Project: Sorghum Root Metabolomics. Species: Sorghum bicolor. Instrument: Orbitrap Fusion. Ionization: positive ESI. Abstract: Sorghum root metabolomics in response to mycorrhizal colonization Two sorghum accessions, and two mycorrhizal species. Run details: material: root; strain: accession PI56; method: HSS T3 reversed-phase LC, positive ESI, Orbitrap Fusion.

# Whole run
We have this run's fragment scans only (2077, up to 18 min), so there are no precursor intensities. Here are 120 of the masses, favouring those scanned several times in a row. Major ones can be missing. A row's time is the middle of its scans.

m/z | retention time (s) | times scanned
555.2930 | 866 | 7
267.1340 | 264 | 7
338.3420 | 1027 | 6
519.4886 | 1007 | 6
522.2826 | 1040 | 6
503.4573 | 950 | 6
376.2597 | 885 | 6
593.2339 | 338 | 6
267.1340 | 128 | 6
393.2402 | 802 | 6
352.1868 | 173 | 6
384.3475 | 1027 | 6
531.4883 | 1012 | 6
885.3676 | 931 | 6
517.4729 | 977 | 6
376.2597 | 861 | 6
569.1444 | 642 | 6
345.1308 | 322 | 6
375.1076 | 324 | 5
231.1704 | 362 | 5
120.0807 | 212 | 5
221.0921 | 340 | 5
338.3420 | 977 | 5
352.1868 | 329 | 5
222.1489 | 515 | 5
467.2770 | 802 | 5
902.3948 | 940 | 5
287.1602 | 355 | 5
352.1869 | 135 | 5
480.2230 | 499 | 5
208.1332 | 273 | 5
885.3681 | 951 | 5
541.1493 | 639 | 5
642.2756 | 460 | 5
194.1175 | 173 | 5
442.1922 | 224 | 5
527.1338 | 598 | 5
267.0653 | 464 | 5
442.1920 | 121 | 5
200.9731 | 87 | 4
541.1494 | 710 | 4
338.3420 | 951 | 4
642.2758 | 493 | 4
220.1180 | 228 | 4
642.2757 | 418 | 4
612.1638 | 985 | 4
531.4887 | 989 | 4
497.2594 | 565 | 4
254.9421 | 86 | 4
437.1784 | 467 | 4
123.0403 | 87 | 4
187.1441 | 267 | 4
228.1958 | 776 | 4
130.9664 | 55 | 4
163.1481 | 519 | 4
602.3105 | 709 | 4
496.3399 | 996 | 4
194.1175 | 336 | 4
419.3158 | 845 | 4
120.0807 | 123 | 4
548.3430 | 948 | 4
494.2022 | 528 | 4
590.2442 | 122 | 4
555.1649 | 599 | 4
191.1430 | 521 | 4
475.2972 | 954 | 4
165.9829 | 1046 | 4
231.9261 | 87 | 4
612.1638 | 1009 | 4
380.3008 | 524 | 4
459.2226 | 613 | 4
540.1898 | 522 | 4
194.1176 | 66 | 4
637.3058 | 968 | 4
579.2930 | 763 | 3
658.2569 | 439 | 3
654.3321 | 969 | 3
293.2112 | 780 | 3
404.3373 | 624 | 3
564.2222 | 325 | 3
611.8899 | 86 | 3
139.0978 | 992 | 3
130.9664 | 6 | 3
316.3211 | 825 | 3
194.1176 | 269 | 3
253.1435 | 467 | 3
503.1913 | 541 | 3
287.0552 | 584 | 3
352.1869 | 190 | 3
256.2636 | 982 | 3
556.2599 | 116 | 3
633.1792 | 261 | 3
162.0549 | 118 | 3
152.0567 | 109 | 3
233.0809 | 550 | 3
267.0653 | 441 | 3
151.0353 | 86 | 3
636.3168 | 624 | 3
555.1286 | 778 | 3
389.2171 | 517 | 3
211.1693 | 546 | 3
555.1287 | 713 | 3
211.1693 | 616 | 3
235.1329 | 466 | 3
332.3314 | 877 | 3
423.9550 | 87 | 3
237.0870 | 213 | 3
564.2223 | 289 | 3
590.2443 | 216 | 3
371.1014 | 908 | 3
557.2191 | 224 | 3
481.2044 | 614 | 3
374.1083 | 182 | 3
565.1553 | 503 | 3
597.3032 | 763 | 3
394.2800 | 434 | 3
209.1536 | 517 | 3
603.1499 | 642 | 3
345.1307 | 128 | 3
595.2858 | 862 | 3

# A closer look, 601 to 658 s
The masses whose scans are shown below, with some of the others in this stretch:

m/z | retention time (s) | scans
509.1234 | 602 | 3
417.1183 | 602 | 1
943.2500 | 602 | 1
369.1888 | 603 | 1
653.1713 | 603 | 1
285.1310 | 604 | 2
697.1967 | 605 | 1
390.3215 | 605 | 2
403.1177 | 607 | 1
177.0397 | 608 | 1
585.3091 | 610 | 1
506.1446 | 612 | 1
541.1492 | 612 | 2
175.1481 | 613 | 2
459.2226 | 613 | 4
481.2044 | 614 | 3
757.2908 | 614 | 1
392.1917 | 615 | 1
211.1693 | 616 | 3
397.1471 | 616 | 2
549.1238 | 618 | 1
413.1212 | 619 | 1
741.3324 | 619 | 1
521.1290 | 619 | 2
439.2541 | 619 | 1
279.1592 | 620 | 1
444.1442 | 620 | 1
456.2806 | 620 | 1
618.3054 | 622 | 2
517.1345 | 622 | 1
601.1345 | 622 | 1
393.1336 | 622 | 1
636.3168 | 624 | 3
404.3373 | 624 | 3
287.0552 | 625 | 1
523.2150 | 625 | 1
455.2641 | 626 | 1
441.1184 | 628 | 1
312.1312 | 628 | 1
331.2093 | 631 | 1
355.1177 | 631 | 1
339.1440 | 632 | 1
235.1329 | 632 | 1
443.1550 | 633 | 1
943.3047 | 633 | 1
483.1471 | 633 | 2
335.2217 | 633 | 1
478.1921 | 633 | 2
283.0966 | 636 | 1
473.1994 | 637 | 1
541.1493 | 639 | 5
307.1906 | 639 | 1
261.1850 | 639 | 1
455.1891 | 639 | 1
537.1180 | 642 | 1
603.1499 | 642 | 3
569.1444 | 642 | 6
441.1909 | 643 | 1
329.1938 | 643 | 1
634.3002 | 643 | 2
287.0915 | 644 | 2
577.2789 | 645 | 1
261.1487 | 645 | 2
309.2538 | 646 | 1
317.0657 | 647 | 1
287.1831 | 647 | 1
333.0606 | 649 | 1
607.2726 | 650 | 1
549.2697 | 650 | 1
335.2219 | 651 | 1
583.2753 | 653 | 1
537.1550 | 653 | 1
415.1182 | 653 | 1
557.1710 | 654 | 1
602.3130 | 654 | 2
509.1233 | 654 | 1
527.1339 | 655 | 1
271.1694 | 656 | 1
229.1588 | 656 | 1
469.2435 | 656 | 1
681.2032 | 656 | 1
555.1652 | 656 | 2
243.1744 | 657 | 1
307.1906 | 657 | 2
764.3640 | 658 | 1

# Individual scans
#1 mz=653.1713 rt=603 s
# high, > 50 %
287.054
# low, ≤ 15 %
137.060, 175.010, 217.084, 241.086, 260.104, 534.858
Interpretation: Tentative composition C29H33O17+. Likely class: Flavonoids.
Candidates for C29H32O17 [M+H]+, with the chance of each:
Luteolin 7-(6'''-acetylallosyl-(1->2)-glucoside), CC(=O)OCC1OC(OC2C(Oc3cc(O)c4c(=O)cc(-c5ccc(O)c(O)c5)oc4c3)OC(CO)C(O)C2O)C(O)C(O)C1O 0.14
CC(=O)OCC1OC(OC2C(Oc3cc(O)c4c(=O)cc(-c5ccc(O)cc5)oc4c3O)OC(CO)C(O)C2O)C(O)C(O)C1O 0.04
other 0.82
Fragment ions:
287.054: C15H11O6+
241.086: C15H13O3+
137.060: C8H9O2+

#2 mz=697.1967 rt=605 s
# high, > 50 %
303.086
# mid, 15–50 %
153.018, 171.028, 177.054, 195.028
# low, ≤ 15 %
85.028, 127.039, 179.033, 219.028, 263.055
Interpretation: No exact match. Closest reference: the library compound, COc1cc(C2CC(=O)c3c(O)cc(OC4OC(COC(=O)CC(C)(O)CC(=O)O)C(O)C(O)C4OC4OC(C)C(O)C(O)C4O)cc3O2)ccc1O ([M+H]+ 755.2393), shifted by -58.0419 (-C3H6O). That gives C31H36O18 ([M+H]+). The link is tentative.
Fragment ions:
303.086: C16H15O6+
219.028: C11H7O5+
195.028: C9H7O5+
179.033: C9H7O4+
177.054: C10H9O3+
171.028: C7H7O5+
153.018: C7H5O4+
127.039: C6H7O3+
85.028: C4H5O2+

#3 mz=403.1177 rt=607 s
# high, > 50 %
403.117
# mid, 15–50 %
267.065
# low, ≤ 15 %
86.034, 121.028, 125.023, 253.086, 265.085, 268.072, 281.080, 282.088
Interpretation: Likely formula C24H18O6 ([M+H]+, ion C24H19O6+).

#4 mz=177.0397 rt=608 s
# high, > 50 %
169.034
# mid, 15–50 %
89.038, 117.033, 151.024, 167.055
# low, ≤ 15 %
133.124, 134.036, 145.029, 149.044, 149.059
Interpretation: Likely siloxane background ion.

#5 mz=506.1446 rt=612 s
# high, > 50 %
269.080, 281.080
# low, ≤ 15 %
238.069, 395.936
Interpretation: Tentative composition C27H24NO9+.
Fragment ions:
281.080: C17H13O4+
269.080: C16H13O4+

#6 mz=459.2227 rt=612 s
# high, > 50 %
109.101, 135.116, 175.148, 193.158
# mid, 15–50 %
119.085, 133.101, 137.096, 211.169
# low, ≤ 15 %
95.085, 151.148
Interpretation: [M+H]+ of C22H34O10; a weak lead is CC1=CC(=O)CC(C)(C)C1CCC(C)OC1OC(COC(=O)CC(=O)O)C(O)C(O)C1O or something close to it. Likely class: Fatty Acyls.
Fragment ions:
211.169: C13H23O2+
193.158: C13H21O+
175.148: C13H19+
151.148: C11H19+
137.096: C9H13O+
135.116: C10H15+
133.101: C10H13+
119.085: C9H11+
109.101: C8H13+
95.085: C7H11+

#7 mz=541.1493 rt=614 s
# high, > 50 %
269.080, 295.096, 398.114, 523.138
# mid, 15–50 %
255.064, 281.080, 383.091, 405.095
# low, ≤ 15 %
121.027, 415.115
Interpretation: Tentative composition C31H25O9+.
Fragment ions:
415.115: C25H19O6+
405.095: C23H17O7+
398.114: C25H18O5+•
295.096: C18H15O4+
281.080: C17H13O4+
269.080: C16H13O4+
255.064: C15H11O4+
121.027: C7H5O2+

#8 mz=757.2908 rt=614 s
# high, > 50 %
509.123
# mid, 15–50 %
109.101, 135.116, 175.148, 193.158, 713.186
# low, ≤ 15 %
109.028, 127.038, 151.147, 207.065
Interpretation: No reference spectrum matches. Tentative formulas, best first: C29H50N4O17P+ 0.16. Fragments with one fitting formula: 151.147 C11H19+, 135.116 C10H15+, 127.038 C6H7O3+, 109.101 C8H13+, 109.028 C6H5O2+.

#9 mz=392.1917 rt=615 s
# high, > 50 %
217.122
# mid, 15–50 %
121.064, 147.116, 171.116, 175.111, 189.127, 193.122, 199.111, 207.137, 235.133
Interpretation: Likely CC(CC=CCC(C)C(CC(=O)O)OC(=O)CC(=O)O)C(O)CC(=O)O or a close isomer (C17H26O9, [M+NH4]+).
Fragment ions:
235.133: C14H19O3+
217.122: C14H17O2+
207.137: C13H19O2+
199.111: C14H15O+
193.122: C12H17O2+
189.127: C13H17O+
175.111: C12H15O+
171.116: C13H15+
147.116: C11H15+
121.064: C8H9O+

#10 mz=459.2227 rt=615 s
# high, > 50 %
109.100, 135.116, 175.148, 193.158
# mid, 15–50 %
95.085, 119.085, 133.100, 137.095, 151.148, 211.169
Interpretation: [M+H]+ of C22H34O10; a weak lead is CC1=CC(=O)CC(C)(C)C1CCC(C)OC1OC(COC(=O)CC(=O)O)C(O)C(O)C1O or something close to it. Likely class: Fatty Acyls.
Fragment ions:
211.169: C13H23O2+
193.158: C13H21O+
175.148: C13H19+
151.148: C11H19+
137.095: C9H13O+
135.116: C10H15+
133.100: C10H13+
119.085: C9H11+
109.100: C8H13+
95.085: C7H11+

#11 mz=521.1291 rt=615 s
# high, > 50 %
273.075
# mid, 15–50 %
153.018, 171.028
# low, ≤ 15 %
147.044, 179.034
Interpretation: Composition C24H25O13+; not identified further. Likely class: Flavonoids.
Fragment ions:
273.075: C15H13O5+
171.028: C7H7O5+
153.018: C7H5O4+
147.044: C9H7O2+

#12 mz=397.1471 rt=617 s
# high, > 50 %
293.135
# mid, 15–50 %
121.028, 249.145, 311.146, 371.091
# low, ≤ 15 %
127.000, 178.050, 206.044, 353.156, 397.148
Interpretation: Comes out with scan 9, and the two masses fit one molecule, C17H26O9, as [M+NH4]+ there and [M+Na]+ here. That would make the ion C17H26NaO9+.
Fragment ions:
397.148: C17H26NaO9+ (precursor)
353.156: C16H26NaO7+ (CO2 lost)
311.146: C14H24NaO6+ (C3H2O3 lost)
293.135: C14H22NaO5+
249.145: C13H22NaO3+
127.000: C3H4NaO4+
121.028: C7H5O2+

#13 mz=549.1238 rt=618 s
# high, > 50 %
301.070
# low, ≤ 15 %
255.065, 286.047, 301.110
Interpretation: Likely formula C25H24O14 ([M+H]+, ion C25H25O14+).
Candidates, with the chance of each:
Peonidin 3-(6''-malonyl-glucoside), COc1cc(-c2[o+]c3cc(O)cc(O)c3cc2OC2OC(COC(=O)CC(=O)O)C(O)C(O)C2O)ccc1O as [M]+ 0.13
COc1c(OC2OC(COC(=O)CC(=O)O)C(O)C(O)C2O)cc2oc(-c3ccc(O)cc3)cc(=O)c2c1O as [M+H]+ 0.10
COc1c(OC2OC(COC(=O)CC(=O)O)C(O)C(O)C2O)cc2occ(-c3ccc(O)cc3)c(=O)c2c1O as [M+H]+ 0.07
Chrysoeriol 7-O-(6''-malonyl-glucoside), COc1cc(-c2cc(=O)c3c(O)cc(OC4OC(COC(=O)CC(=O)O)C(O)C(O)C4O)cc3o2)ccc1O as [M+H]+ 0.04
other 0.66
Fragment ions:
301.070: C16H13O6+
255.065: C15H11O4+

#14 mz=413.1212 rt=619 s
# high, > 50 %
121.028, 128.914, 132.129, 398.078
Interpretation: Appears at about the same time as scan 9, and together they fit one molecule, C17H26O9, as [M+NH4]+ there and [M+K]+ here. So this ion is probably C17H26KO9+.

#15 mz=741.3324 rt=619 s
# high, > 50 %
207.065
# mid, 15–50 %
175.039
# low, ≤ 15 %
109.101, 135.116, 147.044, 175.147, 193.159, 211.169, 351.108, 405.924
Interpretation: Composition C36H53O16+; not identified further.
Fragment ions:
211.169: C13H23O2+
207.065: C11H11O4+
193.159: C13H21O+
175.147: C13H19+
175.039: C10H7O3+
135.116: C10H15+
109.101: C8H13+

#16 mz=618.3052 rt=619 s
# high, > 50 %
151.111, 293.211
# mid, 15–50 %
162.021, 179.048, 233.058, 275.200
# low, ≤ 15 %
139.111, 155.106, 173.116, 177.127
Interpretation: Likely formula C28H47N3O10S ([M+H]+, ion C28H48N3O10S+). Likely class: Carboxylic acids and derivatives.
Candidates for C28H47N3O10S [M+H]+, with the chance of each:
CCCCCC(=O)C=CC(SCC(NC(=O)CCC(N)C(=O)O)C(=O)NCC(=O)O)C(O)CCCCCCCC(=O)O (in silico) 0.13
CCCCCC(=O)CC(SCC(NC(=O)CCC(N)C(=O)O)C(=O)NCC(=O)O)C1OC1CCCCCCCC(=O)O (in silico) 0.03
other 0.84
Fragment ions:
293.211: C18H29O3+
275.200: C18H27O2+
177.127: C12H17O+
173.116: C9H17O3+
162.021: C5H8NO3S+
155.106: C9H15O2+
151.111: C10H15O+
139.111: C9H15O+

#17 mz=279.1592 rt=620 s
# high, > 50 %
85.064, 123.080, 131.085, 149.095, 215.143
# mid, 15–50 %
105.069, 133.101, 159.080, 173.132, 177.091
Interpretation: Likely formula C16H22O4 ([M+H]+, ion C16H23O4+).
Fragment ions:
215.143: C15H19O+ (CH2O2 + H2O lost)
177.091: C11H13O2+
173.132: C13H17+
159.080: C11H11O+
149.095: C10H13O+
133.101: C10H13+
131.085: C10H11+
123.080: C8H11O+
105.069: C8H9+
85.064: C5H9O+

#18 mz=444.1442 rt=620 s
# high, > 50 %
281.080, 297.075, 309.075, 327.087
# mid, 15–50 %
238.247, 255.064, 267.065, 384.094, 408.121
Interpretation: Tentative composition C26H22NO6+.
Candidates for C26H21NO6 [M+H]+, with the chance of each:
COc1ccc2c(=O)c(Oc3ccc(C(=O)Nc4cccc(C(C)=O)c4)cc3)c(C)oc2c1 0.12
other 0.88
Fragment ions:
408.121: C26H18NO4+ (2 H2O lost)
327.087: C21H13NO3+•
309.075: C18H13O5+
297.075: C17H13O5+
281.080: C17H13O4+
267.065: C16H11O4+
255.064: C15H11O4+

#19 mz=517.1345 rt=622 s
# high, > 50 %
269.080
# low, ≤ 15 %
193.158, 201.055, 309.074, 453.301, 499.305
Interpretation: Likely 6'-Malonyl Ononin, COc1ccc(-c2coc3cc(OC4OC(COC(=O)CC(=O)O)C(O)C(O)C4O)ccc3c2=O)cc1 or a close isomer (C25H24O12, [M+H]+). Likely class: Isoflavonoids.
Candidates for C25H24O12 [M+H]+, with the chance of each:
6'-Malonyl Ononin, COc1ccc(-c2coc3cc(OC4OC(COC(=O)CC(=O)O)C(O)C(O)C4O)ccc3c2=O)cc1 0.33
Cc1ccc(-c2coc3cc(OC4OC(COC(=O)CC(=O)O)C(O)C(O)C4O)cc(O)c3c2=O)cc1 0.03
other 0.64
Fragment ions:
309.074: C18H13O5+
269.080: C16H13O4+
201.055: C12H9O3+

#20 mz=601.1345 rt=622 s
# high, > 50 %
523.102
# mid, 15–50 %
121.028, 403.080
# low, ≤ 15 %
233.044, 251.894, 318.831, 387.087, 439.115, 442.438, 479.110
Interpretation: Tentative composition C32H25O12+.

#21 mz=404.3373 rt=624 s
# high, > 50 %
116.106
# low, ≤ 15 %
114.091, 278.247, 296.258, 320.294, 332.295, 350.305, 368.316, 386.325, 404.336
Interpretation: Likely formula C22H45NO5 ([M+H]+, ion C22H46NO5+).
Fragment ions:
404.336: C22H46NO5+ (precursor)
386.325: C22H44NO4+ (H2O lost)
320.294: C21H38NO+
116.106: C6H14NO+
114.091: C6H12NO+

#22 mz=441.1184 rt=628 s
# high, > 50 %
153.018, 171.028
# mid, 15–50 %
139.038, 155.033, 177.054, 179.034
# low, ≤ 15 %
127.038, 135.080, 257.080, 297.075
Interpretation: Composition C23H21O9+; not identified further.
Fragment ions:
297.075: C17H13O5+
257.080: C15H13O4+
179.034: C9H7O4+
177.054: C10H9O3+
171.028: C7H7O5+
155.033: C7H7O4+
153.018: C7H5O4+
139.038: C7H7O3+
135.080: C9H11O+
127.038: C6H7O3+

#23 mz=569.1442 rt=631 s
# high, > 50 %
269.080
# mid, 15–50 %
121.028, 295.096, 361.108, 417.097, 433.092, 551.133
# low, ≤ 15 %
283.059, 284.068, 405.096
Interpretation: Likely formula C32H24O10 ([M+H]+, ion C32H25O10+).
Fragment ions:
405.096: C23H17O7+
295.096: C18H15O4+
283.059: C16H11O5+
269.080: C16H13O4+
121.028: C7H5O2+

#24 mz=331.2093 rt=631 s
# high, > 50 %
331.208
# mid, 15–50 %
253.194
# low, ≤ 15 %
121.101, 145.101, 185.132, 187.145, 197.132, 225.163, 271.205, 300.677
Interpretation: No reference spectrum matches. Tentative formulas, best first: C21H31OS+ 0.54. Assuming C21H31OS+: fragments: 271.205 C19H27O+, 253.194 C19H25+, 225.163 C17H21+, 197.132 C15H17+, 185.132 C14H17+, 145.101 C11H13+, 121.101 C9H13+.

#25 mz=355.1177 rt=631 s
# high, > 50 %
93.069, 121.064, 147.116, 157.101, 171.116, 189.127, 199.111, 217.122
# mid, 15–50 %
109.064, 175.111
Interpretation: Tentative composition C20H19O6+.
Fragment ions:
199.111: C14H15O+
175.111: C12H15O+
171.116: C13H15+
157.101: C12H13+
121.064: C8H9O+
109.064: C7H9O+
93.069: C7H9+

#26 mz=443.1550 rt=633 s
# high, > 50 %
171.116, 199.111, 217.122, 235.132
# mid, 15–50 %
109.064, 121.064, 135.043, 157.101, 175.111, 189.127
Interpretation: Best formula C20H26O11 as [M+H]+; not identified further.
Fragment ions:
235.132: C14H19O3+
217.122: C14H17O2+
199.111: C14H15O+
189.127: C13H17O+
175.111: C12H15O+
171.116: C13H15+
157.101: C12H13+
135.043: C8H7O2+
121.064: C8H9O+
109.064: C7H9O+

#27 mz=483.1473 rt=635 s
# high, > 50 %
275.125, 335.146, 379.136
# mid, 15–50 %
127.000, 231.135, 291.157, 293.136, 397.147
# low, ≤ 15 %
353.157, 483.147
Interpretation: Likely formula C20H28O12 ([M+Na]+, ion C20H28NaO12+).

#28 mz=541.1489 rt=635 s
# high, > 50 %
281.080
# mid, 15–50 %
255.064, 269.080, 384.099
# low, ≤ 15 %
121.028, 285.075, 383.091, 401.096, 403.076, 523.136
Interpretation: Tentative composition C31H25O9+. A better scan would help confirm this.
Fragment ions:
285.075: C16H13O5+
281.080: C17H13O4+
269.080: C16H13O4+
255.064: C15H11O4+
121.028: C7H5O2+

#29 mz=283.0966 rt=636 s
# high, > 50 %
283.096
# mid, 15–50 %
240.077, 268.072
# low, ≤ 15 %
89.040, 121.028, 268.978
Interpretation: Likely formula C17H14O4 ([M+H]+, ion C17H15O4+). Likely class: Flavonoids.
Fragment ions:
283.096: C17H15O4+ (precursor)
268.072: C16H12O4+•
240.077: C15H12O3+•
121.028: C7H5O2+

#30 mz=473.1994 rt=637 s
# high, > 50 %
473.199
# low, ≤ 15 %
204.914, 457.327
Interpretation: Tentative composition C20H34NaO11+. This ion alone may not settle the call.

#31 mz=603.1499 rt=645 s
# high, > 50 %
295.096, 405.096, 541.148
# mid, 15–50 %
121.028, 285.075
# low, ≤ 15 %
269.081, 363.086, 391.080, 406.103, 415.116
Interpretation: Ion C23H29FN4O12P+; neutral C23H28FN4O12P, RDBE 12; structure open.
Fragment ions:
541.148: C22H27FN4O9P+ (CH2O3 lost)
363.086: C18H16FO7+
121.028: C7H5O2+

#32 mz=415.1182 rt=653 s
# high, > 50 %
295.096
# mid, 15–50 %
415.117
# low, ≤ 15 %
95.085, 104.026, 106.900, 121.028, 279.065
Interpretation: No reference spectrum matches. Tentative formulas, best first: C22H20FO7+ 0.14.

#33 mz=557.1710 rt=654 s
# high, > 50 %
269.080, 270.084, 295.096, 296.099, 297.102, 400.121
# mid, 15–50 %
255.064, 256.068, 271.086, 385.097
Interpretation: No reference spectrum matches. No confident formula.

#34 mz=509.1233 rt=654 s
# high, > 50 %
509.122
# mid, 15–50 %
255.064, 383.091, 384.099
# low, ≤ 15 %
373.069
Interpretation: Tentative composition C30H21O8+. This ion alone may not settle the call.
Fragment ions:
509.122: C30H21O8+ (precursor)
383.091: C24H15O5+
373.069: C22H13O6+
255.064: C15H11O4+

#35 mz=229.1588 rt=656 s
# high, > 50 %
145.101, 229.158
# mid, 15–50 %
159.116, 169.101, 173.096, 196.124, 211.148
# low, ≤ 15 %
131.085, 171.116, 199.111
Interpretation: Composition C16H21O+; not identified further.
Fragment ions:
229.158: C16H21O+ (precursor)
211.148: C16H19+ (H2O lost)
199.111: C14H15O+ (C2H6 lost)
196.124: C15H16+•
173.096: C12H13O+ (C4H8 lost)
171.116: C13H15+ (C3H6O lost)
169.101: C13H13+ (C3H8O lost)
159.116: C12H15+ (C4H6O lost)
145.101: C11H13+ (C5H8O lost)
131.085: C10H11+ (C6H10O lost)

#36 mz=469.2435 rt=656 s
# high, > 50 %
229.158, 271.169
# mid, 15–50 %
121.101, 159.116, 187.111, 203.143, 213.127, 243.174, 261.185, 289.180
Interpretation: Composition C24H37O9+; not identified further.
Fragment ions:
229.158: C16H21O+
213.127: C15H17O+
203.143: C14H19O+
187.111: C13H15O+
159.116: C12H15+
121.101: C9H13+

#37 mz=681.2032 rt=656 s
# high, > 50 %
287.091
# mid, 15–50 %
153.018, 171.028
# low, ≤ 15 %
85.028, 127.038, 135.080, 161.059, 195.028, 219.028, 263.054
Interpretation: Composition C31H37O17+; not identified further. Likely class: Flavonoids.
Fragment ions:
287.091: C16H15O5+
263.054: C13H11O6+
219.028: C11H7O5+
195.028: C9H7O5+
171.028: C7H7O5+
161.059: C10H9O2+
153.018: C7H5O4+
135.080: C9H11O+
127.038: C6H7O3+
85.028: C4H5O2+

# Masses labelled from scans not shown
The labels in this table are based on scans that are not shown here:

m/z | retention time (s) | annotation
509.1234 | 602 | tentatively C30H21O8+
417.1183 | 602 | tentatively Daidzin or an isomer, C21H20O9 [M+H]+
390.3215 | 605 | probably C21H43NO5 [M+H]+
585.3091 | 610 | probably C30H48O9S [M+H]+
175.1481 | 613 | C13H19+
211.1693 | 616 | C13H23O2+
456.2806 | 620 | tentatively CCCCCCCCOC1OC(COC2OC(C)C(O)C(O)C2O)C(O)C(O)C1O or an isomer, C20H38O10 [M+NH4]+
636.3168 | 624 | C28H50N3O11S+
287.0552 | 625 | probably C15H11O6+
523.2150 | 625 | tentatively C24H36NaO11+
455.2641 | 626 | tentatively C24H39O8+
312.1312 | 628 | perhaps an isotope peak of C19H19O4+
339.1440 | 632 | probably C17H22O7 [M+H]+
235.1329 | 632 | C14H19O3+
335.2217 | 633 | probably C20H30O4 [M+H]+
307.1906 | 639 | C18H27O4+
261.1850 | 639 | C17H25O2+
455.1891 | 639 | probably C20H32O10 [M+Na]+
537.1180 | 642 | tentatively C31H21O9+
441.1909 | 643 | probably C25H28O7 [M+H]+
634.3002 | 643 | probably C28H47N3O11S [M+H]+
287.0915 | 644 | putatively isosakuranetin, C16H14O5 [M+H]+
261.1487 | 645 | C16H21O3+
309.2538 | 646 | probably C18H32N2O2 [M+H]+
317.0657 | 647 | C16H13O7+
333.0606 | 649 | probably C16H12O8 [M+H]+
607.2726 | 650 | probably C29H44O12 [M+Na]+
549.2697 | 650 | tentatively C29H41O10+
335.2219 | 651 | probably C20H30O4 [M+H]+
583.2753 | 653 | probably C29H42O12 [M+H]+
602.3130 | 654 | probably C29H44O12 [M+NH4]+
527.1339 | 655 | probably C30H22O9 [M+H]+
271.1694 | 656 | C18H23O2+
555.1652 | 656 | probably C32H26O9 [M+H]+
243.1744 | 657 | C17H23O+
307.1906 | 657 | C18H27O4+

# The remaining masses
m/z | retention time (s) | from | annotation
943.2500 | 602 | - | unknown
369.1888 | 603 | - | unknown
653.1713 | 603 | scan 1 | tentatively C29H33O17+
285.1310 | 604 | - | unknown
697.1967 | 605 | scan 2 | probably C31H36O18 [M+H]+
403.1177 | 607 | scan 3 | probably C24H18O6 [M+H]+
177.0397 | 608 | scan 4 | probably a siloxane background ion
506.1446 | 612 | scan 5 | tentatively C27H24NO9+
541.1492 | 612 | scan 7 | tentatively C31H25O9+
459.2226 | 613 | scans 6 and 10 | tentatively CC1=CC(=O)CC(C)(C)C1CCC(C)OC1OC(COC(=O)CC(=O)O)C(O)C(O)C1O or an isomer, C22H34O10 [M+H]+
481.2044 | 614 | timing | probably [M+Na]+ of the molecule that gives 459.2226 (C22H34O10)
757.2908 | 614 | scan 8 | unknown
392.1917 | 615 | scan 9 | likely CC(CC=CCC(C)C(CC(=O)O)OC(=O)CC(=O)O)C(O)CC(=O)O or an isomer, C17H26O9 [M+NH4]+
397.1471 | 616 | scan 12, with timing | probably [M+Na]+ of the molecule that gives 392.1917 (C17H26O9)
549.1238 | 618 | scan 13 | probably C25H24O14 [M+H]+
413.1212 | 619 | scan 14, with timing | probably [M+K]+ of the molecule that gives 392.1917 (C17H26O9)
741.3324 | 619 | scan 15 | C36H53O16+
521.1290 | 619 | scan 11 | C24H25O13+
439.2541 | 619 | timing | probably [M+H]+ of the molecule that gives 456.2806 (C20H38O10)
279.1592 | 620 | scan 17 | probably C16H22O4 [M+H]+
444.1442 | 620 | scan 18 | tentatively C26H22NO6+
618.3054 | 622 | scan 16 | probably C28H47N3O10S [M+H]+
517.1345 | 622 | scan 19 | likely 6'-Malonyl Ononin or an isomer, C25H24O12 [M+H]+
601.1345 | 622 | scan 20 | tentatively C32H25O12+
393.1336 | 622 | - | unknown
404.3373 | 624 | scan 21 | probably C22H45NO5 [M+H]+
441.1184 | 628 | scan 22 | C23H21O9+
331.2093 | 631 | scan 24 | unknown
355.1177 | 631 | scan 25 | tentatively C20H19O6+
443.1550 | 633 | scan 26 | probably C20H26O11 [M+H]+
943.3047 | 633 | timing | probably [2M+Na]+ of the molecule that gives 483.1471 (C20H28O12)
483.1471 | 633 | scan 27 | probably C20H28O12 [M+Na]+
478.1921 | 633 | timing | probably [M+NH4]+ of the molecule that gives 483.1471 (C20H28O12)
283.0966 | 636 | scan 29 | probably C17H14O4 [M+H]+
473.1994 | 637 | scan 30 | tentatively C20H34NaO11+
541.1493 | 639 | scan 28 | tentatively C31H25O9+
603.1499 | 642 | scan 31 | C23H29FN4O12P+
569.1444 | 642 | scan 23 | probably C32H24O10 [M+H]+
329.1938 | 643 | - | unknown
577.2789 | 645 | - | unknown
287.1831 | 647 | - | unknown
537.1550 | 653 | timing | probably [M+H-H2O]+ of the molecule that gives 555.1652 (C32H26O9)
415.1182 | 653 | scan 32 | unknown
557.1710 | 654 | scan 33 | unknown
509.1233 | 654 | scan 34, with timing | probably [M+H-H2O]+ of the molecule that gives 527.1339 (C30H22O9)
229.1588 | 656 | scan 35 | C16H21O+
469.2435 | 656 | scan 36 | C24H37O9+
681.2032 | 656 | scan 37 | C31H37O17+
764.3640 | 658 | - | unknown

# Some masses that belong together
- At 613 s, 2 masses probably come from one molecule, tentatively CC1=CC(=O)CC(C)(C)C1CCC(C)OC1OC(COC(=O)CC(=O)O)C(O)C(O)C1O or an isomer (C22H34O10): 459.2226 [M+H]+ and 481.2044 [M+Na]+.
- At 615 s, 3 masses probably come from one molecule, likely CC(CC=CCC(C)C(CC(=O)O)OC(=O)CC(=O)O)C(O)CC(=O)O or an isomer (C17H26O9): 392.1917 [M+NH4]+, 397.1471 [M+Na]+ and 413.1212 [M+K]+.
- At 620 s, 2 masses probably come from one molecule, tentatively CCCCCCCCOC1OC(COC2OC(C)C(O)C(O)C2O)C(O)C(O)C1O or an isomer (C20H38O10): 456.2806 [M+NH4]+ and 439.2541 [M+H]+.
- At 633 s, 3 masses probably come from one molecule, C20H28O12: 483.1471 [M+Na]+, 478.1921 [M+NH4]+ and 943.3047 [2M+Na]+.
- At 655 s, 2 masses probably come from one molecule, C30H22O9: 527.1339 [M+H]+ and 509.1233 [M+H-H2O]+.
- At 656 s, 2 masses probably come from one molecule, C32H26O9: 555.1652 [M+H]+ and 537.1550 [M+H-H2O]+.